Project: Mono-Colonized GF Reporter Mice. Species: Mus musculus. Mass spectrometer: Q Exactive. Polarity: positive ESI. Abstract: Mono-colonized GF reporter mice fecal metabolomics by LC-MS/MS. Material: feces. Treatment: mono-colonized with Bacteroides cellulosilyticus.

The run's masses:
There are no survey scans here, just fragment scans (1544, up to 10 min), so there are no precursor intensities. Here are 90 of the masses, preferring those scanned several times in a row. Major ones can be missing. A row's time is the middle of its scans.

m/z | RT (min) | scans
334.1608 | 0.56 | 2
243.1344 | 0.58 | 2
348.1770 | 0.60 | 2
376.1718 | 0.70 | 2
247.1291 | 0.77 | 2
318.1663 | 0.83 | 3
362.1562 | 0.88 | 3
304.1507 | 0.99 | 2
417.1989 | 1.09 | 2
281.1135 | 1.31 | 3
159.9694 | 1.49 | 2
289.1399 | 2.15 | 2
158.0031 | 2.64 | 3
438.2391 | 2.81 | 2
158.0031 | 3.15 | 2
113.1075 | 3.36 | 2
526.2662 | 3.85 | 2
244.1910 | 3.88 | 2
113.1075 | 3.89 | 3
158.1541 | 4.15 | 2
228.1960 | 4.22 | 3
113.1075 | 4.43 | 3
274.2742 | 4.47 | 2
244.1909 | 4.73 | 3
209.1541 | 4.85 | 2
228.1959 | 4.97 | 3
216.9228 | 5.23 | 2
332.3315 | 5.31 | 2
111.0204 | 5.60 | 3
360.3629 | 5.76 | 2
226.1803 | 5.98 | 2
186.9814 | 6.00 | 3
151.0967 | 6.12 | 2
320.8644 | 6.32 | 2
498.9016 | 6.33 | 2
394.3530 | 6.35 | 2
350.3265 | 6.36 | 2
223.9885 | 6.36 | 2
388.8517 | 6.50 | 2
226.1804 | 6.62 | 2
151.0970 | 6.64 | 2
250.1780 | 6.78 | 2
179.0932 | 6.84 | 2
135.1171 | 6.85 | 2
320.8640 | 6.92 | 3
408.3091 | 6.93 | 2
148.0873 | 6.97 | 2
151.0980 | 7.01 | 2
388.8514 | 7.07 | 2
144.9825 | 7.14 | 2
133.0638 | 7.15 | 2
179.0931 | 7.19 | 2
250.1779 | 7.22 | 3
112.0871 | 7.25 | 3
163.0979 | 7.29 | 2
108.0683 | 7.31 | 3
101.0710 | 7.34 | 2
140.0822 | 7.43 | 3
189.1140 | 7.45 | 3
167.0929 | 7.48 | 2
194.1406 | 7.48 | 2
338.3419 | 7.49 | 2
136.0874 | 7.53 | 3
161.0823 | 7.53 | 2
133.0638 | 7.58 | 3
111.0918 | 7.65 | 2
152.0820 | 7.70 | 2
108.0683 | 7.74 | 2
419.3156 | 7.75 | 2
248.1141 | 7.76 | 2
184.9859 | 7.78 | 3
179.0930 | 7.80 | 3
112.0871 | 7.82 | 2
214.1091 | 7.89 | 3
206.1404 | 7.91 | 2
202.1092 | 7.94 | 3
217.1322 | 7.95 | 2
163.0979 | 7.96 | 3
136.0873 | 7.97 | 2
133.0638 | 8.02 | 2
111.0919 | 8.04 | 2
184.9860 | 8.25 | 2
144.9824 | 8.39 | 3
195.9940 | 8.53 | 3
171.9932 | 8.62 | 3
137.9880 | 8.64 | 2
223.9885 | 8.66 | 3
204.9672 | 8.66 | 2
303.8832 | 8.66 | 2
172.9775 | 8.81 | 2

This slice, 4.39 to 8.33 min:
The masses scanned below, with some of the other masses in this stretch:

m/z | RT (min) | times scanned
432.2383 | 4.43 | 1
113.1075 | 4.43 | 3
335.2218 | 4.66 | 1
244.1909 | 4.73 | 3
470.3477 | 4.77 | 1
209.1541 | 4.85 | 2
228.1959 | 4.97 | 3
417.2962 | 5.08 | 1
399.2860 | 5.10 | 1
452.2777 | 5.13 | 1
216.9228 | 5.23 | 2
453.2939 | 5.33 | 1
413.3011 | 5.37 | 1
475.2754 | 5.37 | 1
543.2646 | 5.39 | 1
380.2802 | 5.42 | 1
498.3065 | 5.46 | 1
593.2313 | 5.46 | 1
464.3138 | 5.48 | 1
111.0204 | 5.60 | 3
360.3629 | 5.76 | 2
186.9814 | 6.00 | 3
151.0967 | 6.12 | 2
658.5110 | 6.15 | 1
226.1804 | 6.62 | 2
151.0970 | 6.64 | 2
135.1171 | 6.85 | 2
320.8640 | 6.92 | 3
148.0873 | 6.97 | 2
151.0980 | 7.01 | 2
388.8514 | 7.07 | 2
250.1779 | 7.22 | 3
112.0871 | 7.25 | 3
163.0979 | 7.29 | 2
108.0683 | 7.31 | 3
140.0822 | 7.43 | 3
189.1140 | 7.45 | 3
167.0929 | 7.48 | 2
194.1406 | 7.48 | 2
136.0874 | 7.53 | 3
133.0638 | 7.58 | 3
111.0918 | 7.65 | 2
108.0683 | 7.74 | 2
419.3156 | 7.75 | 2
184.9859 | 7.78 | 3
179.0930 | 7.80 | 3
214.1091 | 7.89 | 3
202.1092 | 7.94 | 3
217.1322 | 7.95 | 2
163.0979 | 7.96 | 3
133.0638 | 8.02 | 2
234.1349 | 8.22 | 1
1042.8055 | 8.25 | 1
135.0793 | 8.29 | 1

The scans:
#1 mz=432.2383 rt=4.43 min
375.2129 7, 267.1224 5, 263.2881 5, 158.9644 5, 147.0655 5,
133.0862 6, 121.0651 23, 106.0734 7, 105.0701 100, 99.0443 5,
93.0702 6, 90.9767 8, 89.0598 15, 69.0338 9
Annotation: Likely formula C24H30O6 ([M+NH4]+, ion C24H34NO6+). Confidence 0.92.
Annotated peaks:
- 69.0338 = C4H5O+
- 93.0702 = C7H9+
- 99.0443 = C5H7O2+
- 105.0701 = C8H9+
- 121.0651 = C8H9O+
- 147.0655 = C6H11O4+
- 267.1224 = C14H19O5+

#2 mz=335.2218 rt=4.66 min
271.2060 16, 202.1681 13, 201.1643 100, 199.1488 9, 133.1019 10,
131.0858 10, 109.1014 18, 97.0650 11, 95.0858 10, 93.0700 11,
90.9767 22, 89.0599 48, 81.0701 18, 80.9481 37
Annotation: Likely formula C20H30O4 ([M+H]+, ion C20H31O4+). Confidence 0.92.
Annotated peaks:
- 81.0701 = C6H9+
- 93.0700 = C7H9+
- 95.0858 = C7H11+
- 97.0650 = C6H9O+
- 109.1014 = C8H13+
- 131.0858 = C10H11+
- 133.1019 = C10H13+
- 199.1488 = C15H19+
- 201.1643 = C15H21+
- 271.2060 = C19H27O+ (loss of CH2O2 + H2O)

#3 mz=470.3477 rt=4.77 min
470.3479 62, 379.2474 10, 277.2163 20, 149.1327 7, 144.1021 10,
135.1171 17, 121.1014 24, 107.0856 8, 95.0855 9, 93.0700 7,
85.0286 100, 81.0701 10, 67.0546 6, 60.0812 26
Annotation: Level 3: CAR 19:2;O2 | C26H47NO6 | [M+H]+. Only the carbons, unsaturation and extra oxygens of the chain are known.
Annotated peaks:
- 60.0812 = C3H10N+
- 67.0546 = C5H7+
- 81.0701 = C6H9+
- 85.0286 = C4H5O2+
- 93.0700 = C7H9+
- 95.0855 = C7H11+
- 107.0856 = C8H11+
- 121.1014 = C9H13+
- 135.1171 = C10H15+
- 144.1021 = C7H14NO2+
- 149.1327 = C11H17+
- 277.2163 = C18H29O2+
- 470.3479 = C26H48NO6+ precursor

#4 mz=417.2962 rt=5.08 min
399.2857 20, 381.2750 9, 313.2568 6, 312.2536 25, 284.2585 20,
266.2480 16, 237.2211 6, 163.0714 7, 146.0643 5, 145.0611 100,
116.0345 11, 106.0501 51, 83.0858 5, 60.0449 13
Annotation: Likely formula C21H40N2O6 ([M+H]+, ion C21H41N2O6+). Confidence 0.99. Likely class: Carboxylic acids and derivatives.
Possible structures for C21H40N2O6 [M+H]+ (probability):
- CCCCCCCCCCCCCC(O)CC(=O)NCC(=O)NC(CO)C(=O)O (in silico) (15%)
- CC(C)CCCCCCCCCCC(O)CC(=O)NCC(=O)NC(CO)C(=O)O (in silico) (6%)
- something else (79%)
Annotated peaks:
- 60.0449 = C2H6NO+
- 83.0858 = C6H11+
- 106.0501 = C3H8NO3+
- 116.0345 = C4H6NO3+
- 145.0611 = C5H9N2O3+
- 163.0714 = C5H11N2O4+
- 237.2211 = C16H29O+
- 266.2480 = C17H32NO+
- 284.2585 = C17H34NO2+
- 312.2536 = C18H34NO3+
- 381.2750 = C21H37N2O4+ (loss of 2 H2O)
- 399.2857 = C21H39N2O5+ (loss of H2O)

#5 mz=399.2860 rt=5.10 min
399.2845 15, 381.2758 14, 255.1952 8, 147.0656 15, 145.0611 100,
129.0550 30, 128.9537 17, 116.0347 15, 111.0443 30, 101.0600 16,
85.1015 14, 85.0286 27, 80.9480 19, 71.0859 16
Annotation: Comes out with scan 4, and the two masses fit one molecule, C21H40N2O6, as [M+H]+ there and [M+H-H2O]+ here. That would make the ion C21H39N2O5+.
Annotated peaks:
- 71.0859 = C5H11+
- 85.0286 = C4H5O2+
- 85.1015 = C6H13+
- 101.0600 = C5H9O2+
- 111.0443 = C6H7O2+
- 116.0347 = C4H6NO3+
- 129.0550 = C6H9O3+
- 145.0611 = C5H9N2O3+
- 255.1952 = C15H27O3+
- 381.2758 = C21H37N2O4+ (loss of H2O)
- 399.2845 = C21H39N2O5+ precursor

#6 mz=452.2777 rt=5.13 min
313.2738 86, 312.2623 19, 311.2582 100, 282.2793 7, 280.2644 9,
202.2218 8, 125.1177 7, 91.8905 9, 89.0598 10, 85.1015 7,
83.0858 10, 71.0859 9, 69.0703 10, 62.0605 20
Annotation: Fragments are those of a lysophosphatidylethanolamine. Mass fits LPE 16:1, C21H42NO7P, as [M+H]+. The chain is known only by its carbons and double bonds.
Annotated peaks:
- 62.0605 = C2H8NO+
- 69.0703 = C5H9+
- 71.0859 = C5H11+
- 83.0858 = C6H11+
- 85.1015 = C6H13+
- 89.0598 = C4H9O2+
- 280.2644 = C18H34NO+
- 282.2793 = C18H36NO+
- 311.2582 = C19H35O3+
- 313.2738 = C19H37O3+

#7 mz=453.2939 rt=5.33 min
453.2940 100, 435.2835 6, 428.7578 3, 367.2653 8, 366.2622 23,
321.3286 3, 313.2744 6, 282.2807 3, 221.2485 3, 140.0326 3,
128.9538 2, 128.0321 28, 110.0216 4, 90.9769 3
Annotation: Likely formula C22H42N2O6 ([M+Na]+, ion C22H42N2NaO6+). Confidence 0.90.
Possible structures for C22H42N2O6 [M+Na]+ (probability):
- N-3-hydroxy-13-methyl-hexadecanoyl glycyl-serine, CC(C)CCCCCCCCCCCC(O)CC(=O)NCC(=O)NC(CO)C(=O)O (10%)
- CCCCCCCCCCCCCCCC(=O)NC(CO)C(=O)NC(CO)C(=O)O (in silico) (4%)
- something else (86%)
Annotated peaks:
- 110.0216 = C3H5NNaO2+
- 128.0321 = C3H7NNaO3+
- 140.0326 = C4H7NNaO3+
- 282.2807 = C18H36NO+
- 313.2744 = C19H37O3+
- 366.2622 = C19H37NNaO4+ (loss of C3H5NO2)
- 435.2835 = C22H40N2NaO5+ (loss of H2O)
- 453.2940 = C22H42N2NaO6+ precursor

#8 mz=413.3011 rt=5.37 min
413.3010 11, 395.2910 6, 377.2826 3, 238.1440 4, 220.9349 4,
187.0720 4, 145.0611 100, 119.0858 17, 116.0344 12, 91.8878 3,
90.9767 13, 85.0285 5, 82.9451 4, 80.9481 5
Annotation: The ion is C22H41N2O5+. Another ion of the same compound would help confirm this. Confidence 0.97.
Annotated peaks:
- 85.0285 = C4H5O2+
- 116.0344 = C4H6NO3+
- 119.0858 = C9H11+
- 145.0611 = C5H9N2O3+
- 395.2910 = C22H39N2O4+ (loss of H2O)
- 413.3010 = C22H41N2O5+ precursor

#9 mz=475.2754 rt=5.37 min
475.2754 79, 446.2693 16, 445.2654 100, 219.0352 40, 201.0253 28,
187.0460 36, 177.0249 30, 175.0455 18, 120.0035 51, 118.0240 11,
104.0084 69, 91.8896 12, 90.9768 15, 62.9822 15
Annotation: Elutes with scan 7, and together they fit one molecule, C22H42N2O6, as [M+Na]+ there and [M+2Na-H]+ here. From this scan alone: Mass differences fit CH2O to 445.2654.

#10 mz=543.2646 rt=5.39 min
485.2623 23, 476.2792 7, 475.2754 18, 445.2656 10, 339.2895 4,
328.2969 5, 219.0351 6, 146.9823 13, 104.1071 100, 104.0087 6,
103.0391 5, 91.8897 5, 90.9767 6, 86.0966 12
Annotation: Low-mass fragments fit 104.1071 C5H14NO+, 86.0966 C5H12N+. Commonly read as 104.1071 (choline), though other structures fit.

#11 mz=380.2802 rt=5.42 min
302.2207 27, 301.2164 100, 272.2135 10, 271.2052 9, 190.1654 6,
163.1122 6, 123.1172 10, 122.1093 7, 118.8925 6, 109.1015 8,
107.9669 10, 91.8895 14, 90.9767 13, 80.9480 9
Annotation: Ion formula probably C22H38NO4+. Confidence 0.84.
Annotated peaks:
- 109.1015 = C8H13+
- 123.1172 = C9H15+
- 163.1122 = C11H15O+
- 271.2052 = C19H27O+
- 301.2164 = C20H29O2+

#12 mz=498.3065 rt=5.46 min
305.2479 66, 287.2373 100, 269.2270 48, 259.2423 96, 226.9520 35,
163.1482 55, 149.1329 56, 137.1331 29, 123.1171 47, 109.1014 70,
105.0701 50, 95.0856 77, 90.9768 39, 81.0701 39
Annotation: Likely formula C26H40O8 ([M+NH4]+, ion C26H44NO8+). Confidence 0.93.
Annotated peaks:
- 81.0701 = C6H9+
- 95.0856 = C7H11+
- 105.0701 = C8H9+
- 109.1014 = C8H13+
- 123.1171 = C9H15+
- 137.1331 = C10H17+
- 149.1329 = C11H17+
- 163.1482 = C12H19+
- 259.2423 = C19H31+
- 269.2270 = C20H29+
- 287.2373 = C20H31O+
- 305.2479 = C20H33O2+

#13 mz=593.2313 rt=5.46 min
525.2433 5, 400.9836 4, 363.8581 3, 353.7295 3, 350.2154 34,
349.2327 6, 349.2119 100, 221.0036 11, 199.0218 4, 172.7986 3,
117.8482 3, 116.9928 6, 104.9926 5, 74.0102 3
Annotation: Tentative formulas, best first: C23H37N4O14+ 0.28.

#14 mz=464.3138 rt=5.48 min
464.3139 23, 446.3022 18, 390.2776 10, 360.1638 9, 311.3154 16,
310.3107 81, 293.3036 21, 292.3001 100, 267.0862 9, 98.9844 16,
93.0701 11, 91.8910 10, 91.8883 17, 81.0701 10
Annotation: Likely formula C23H46NO6P ([M+H]+, ion C23H47NO6P+). Confidence 0.93. Likely class: Glycerophospholipids.
Possible structures for C23H46NO6P [M+H]+ (probability):
- CCCCCC=CCC=CCCCCCCCCNCCOP(=O)(O)OCC(O)CO (in silico) (14%)
- something else (86%)
Annotated peaks:
- 81.0701 = C6H9+
- 93.0701 = C7H9+
- 98.9844 = H4O4P+
- 292.3001 = C20H38N+
- 310.3107 = C20H40NO+
- 390.2776 = C20H41NO4P+ (loss of C3H6O2)
- 446.3022 = C23H45NO5P+ (loss of H2O)
- 464.3139 = C23H47NO6P+ precursor

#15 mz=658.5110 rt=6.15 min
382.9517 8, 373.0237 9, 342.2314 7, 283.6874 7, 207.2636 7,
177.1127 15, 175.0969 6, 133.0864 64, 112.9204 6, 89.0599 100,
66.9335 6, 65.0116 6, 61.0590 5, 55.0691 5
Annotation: Likely formula C33H68O11 ([M+NH4]+, ion C33H72NO11+). Confidence 0.91. Likely class: Organooxygen compounds.
Annotated peaks:
- 89.0599 = C4H9O2+
- 133.0864 = C6H13O3+
- 175.0969 = C8H15O4+
- 177.1127 = C8H17O4+

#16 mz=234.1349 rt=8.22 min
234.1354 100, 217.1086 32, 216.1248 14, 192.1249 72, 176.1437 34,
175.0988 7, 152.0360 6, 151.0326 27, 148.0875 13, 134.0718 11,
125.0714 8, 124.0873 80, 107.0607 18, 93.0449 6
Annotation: The ion is C11H16N5O+. Confidence 0.99.
Annotated peaks:
- 93.0449 = C5H5N2+
- 107.0607 = C6H7N2+
- 124.0873 = C6H10N3+
- 125.0714 = C6H9N2O+
- 134.0718 = C7H8N3+
- 148.0875 = C8H10N3+ (loss of C3H6N2O)
- 175.0988 = C9H11N4+ (loss of C2H5NO)
- 192.1249 = C9H14N5+ (loss of C2H2O)
- 216.1248 = C11H14N5+ (loss of H2O)
- 217.1086 = C11H13N4O+ (loss of NH3)
- 234.1354 = C11H16N5O+ precursor

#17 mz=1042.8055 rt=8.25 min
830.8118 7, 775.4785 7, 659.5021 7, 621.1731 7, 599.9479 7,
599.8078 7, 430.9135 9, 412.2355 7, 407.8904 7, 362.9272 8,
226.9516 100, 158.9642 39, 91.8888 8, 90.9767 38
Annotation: Reads as salt cluster ion. Confidence 0.90.

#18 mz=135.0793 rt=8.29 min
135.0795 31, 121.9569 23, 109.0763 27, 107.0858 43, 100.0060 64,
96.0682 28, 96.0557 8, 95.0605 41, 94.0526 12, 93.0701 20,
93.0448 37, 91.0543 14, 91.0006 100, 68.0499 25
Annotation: Low-mass fragments fit 107.0858 C8H11+, 96.0557 C4H6N3+, 95.0605 C5H7N2+, 93.0701 C7H9+, 93.0448 C5H5N2+, 91.0543 C7H7+, 68.0499 C4H6N+.

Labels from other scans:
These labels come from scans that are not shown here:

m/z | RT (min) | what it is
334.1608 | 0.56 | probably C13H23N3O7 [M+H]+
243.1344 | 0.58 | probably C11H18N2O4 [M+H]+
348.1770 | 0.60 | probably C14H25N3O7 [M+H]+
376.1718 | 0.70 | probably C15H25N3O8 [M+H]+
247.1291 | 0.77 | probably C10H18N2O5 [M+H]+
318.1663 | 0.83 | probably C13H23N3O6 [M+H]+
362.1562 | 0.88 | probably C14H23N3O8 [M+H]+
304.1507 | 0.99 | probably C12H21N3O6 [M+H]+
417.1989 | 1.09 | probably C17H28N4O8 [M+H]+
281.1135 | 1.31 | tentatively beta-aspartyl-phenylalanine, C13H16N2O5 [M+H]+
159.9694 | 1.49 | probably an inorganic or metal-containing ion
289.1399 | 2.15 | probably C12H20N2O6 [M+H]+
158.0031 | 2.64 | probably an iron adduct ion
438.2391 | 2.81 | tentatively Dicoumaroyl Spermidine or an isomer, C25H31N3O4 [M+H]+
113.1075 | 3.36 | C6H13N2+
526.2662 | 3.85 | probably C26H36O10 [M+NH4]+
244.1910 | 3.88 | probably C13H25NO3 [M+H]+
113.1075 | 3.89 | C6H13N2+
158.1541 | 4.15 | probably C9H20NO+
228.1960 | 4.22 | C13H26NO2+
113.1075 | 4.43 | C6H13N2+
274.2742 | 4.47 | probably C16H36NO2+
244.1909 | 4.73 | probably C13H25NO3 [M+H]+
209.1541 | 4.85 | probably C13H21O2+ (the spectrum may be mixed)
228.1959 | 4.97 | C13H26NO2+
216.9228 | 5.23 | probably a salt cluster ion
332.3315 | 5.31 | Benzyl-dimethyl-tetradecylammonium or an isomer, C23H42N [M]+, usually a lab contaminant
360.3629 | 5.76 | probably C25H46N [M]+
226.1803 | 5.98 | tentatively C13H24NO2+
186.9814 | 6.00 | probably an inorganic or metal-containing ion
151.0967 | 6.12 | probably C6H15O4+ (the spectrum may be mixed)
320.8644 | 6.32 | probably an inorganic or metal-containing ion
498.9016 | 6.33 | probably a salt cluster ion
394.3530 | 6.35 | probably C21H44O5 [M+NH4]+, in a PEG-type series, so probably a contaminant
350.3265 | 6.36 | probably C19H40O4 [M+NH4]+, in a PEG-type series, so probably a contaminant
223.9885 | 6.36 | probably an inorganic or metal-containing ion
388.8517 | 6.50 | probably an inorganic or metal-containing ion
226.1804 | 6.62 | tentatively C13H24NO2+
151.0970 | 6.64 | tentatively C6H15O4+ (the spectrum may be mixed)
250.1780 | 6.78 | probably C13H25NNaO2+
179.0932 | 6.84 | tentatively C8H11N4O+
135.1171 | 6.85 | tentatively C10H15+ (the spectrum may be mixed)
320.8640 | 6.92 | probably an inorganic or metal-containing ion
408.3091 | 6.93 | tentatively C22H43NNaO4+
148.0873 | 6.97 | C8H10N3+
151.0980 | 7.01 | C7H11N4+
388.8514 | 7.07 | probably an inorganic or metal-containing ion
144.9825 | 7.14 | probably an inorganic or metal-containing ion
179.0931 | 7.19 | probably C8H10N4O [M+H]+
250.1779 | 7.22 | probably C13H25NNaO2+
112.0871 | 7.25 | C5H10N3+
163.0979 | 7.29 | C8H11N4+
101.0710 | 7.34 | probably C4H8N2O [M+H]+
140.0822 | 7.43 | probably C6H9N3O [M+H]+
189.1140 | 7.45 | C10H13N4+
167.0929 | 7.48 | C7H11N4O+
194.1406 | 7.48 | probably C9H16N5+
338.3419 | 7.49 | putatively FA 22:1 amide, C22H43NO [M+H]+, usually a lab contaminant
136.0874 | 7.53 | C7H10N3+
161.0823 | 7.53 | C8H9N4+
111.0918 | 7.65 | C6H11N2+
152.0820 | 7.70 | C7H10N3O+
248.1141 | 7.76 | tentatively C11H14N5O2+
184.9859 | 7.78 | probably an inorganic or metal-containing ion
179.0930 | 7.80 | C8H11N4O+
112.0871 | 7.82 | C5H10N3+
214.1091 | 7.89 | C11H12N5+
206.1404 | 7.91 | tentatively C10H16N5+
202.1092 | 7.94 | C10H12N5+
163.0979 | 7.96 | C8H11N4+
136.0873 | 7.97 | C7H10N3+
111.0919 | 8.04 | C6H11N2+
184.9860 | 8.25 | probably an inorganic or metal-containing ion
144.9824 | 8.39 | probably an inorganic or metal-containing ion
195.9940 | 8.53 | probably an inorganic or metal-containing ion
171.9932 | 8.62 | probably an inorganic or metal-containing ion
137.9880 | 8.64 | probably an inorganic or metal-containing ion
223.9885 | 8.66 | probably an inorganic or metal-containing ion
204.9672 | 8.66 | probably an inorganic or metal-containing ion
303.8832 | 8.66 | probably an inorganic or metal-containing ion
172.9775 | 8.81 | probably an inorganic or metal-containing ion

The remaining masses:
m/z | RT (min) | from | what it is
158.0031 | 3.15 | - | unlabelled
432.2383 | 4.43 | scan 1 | probably C24H30O6 [M+NH4]+
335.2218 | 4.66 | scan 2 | probably C20H30O4 [M+H]+
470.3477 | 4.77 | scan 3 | CAR 19:2;O2, C26H47NO6 [M+H]+
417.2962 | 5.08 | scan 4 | probably C21H40N2O6 [M+H]+
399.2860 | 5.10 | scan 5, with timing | probably [M+H-H2O]+ of the molecule that gives 417.2962 (C21H40N2O6)
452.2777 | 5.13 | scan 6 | LPE 16:1, C21H42NO7P [M+H]+
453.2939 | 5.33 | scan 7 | probably C22H42N2O6 [M+Na]+
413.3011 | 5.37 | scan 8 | probably C22H41N2O5+
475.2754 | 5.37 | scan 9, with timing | probably [M+2Na-H]+ of the molecule that gives 453.2939 (C22H42N2O6)
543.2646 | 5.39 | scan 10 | unlabelled
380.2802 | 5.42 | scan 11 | tentatively C22H38NO4+
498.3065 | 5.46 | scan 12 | probably C26H40O8 [M+NH4]+
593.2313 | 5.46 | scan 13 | unlabelled
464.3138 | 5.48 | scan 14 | probably C23H46NO6P [M+H]+
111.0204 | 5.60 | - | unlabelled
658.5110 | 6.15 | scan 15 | probably C33H68O11 [M+NH4]+
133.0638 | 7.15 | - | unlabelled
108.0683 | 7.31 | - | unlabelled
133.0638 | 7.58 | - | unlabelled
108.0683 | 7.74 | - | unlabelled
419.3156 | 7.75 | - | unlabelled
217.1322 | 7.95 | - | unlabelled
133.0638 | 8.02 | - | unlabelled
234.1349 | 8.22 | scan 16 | C11H16N5O+
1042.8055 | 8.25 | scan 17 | probably a salt cluster ion
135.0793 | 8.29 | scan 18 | unlabelled

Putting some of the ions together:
- At 5.08 min, 2 masses probably come from one molecule, C21H40N2O6: 417.2962 [M+H]+ and 399.2860 [M+H-H2O]+.
- At 5.33 min, 2 masses probably come from one molecule, C22H42N2O6: 453.2939 [M+Na]+ and 475.2754 [M+2Na-H]+.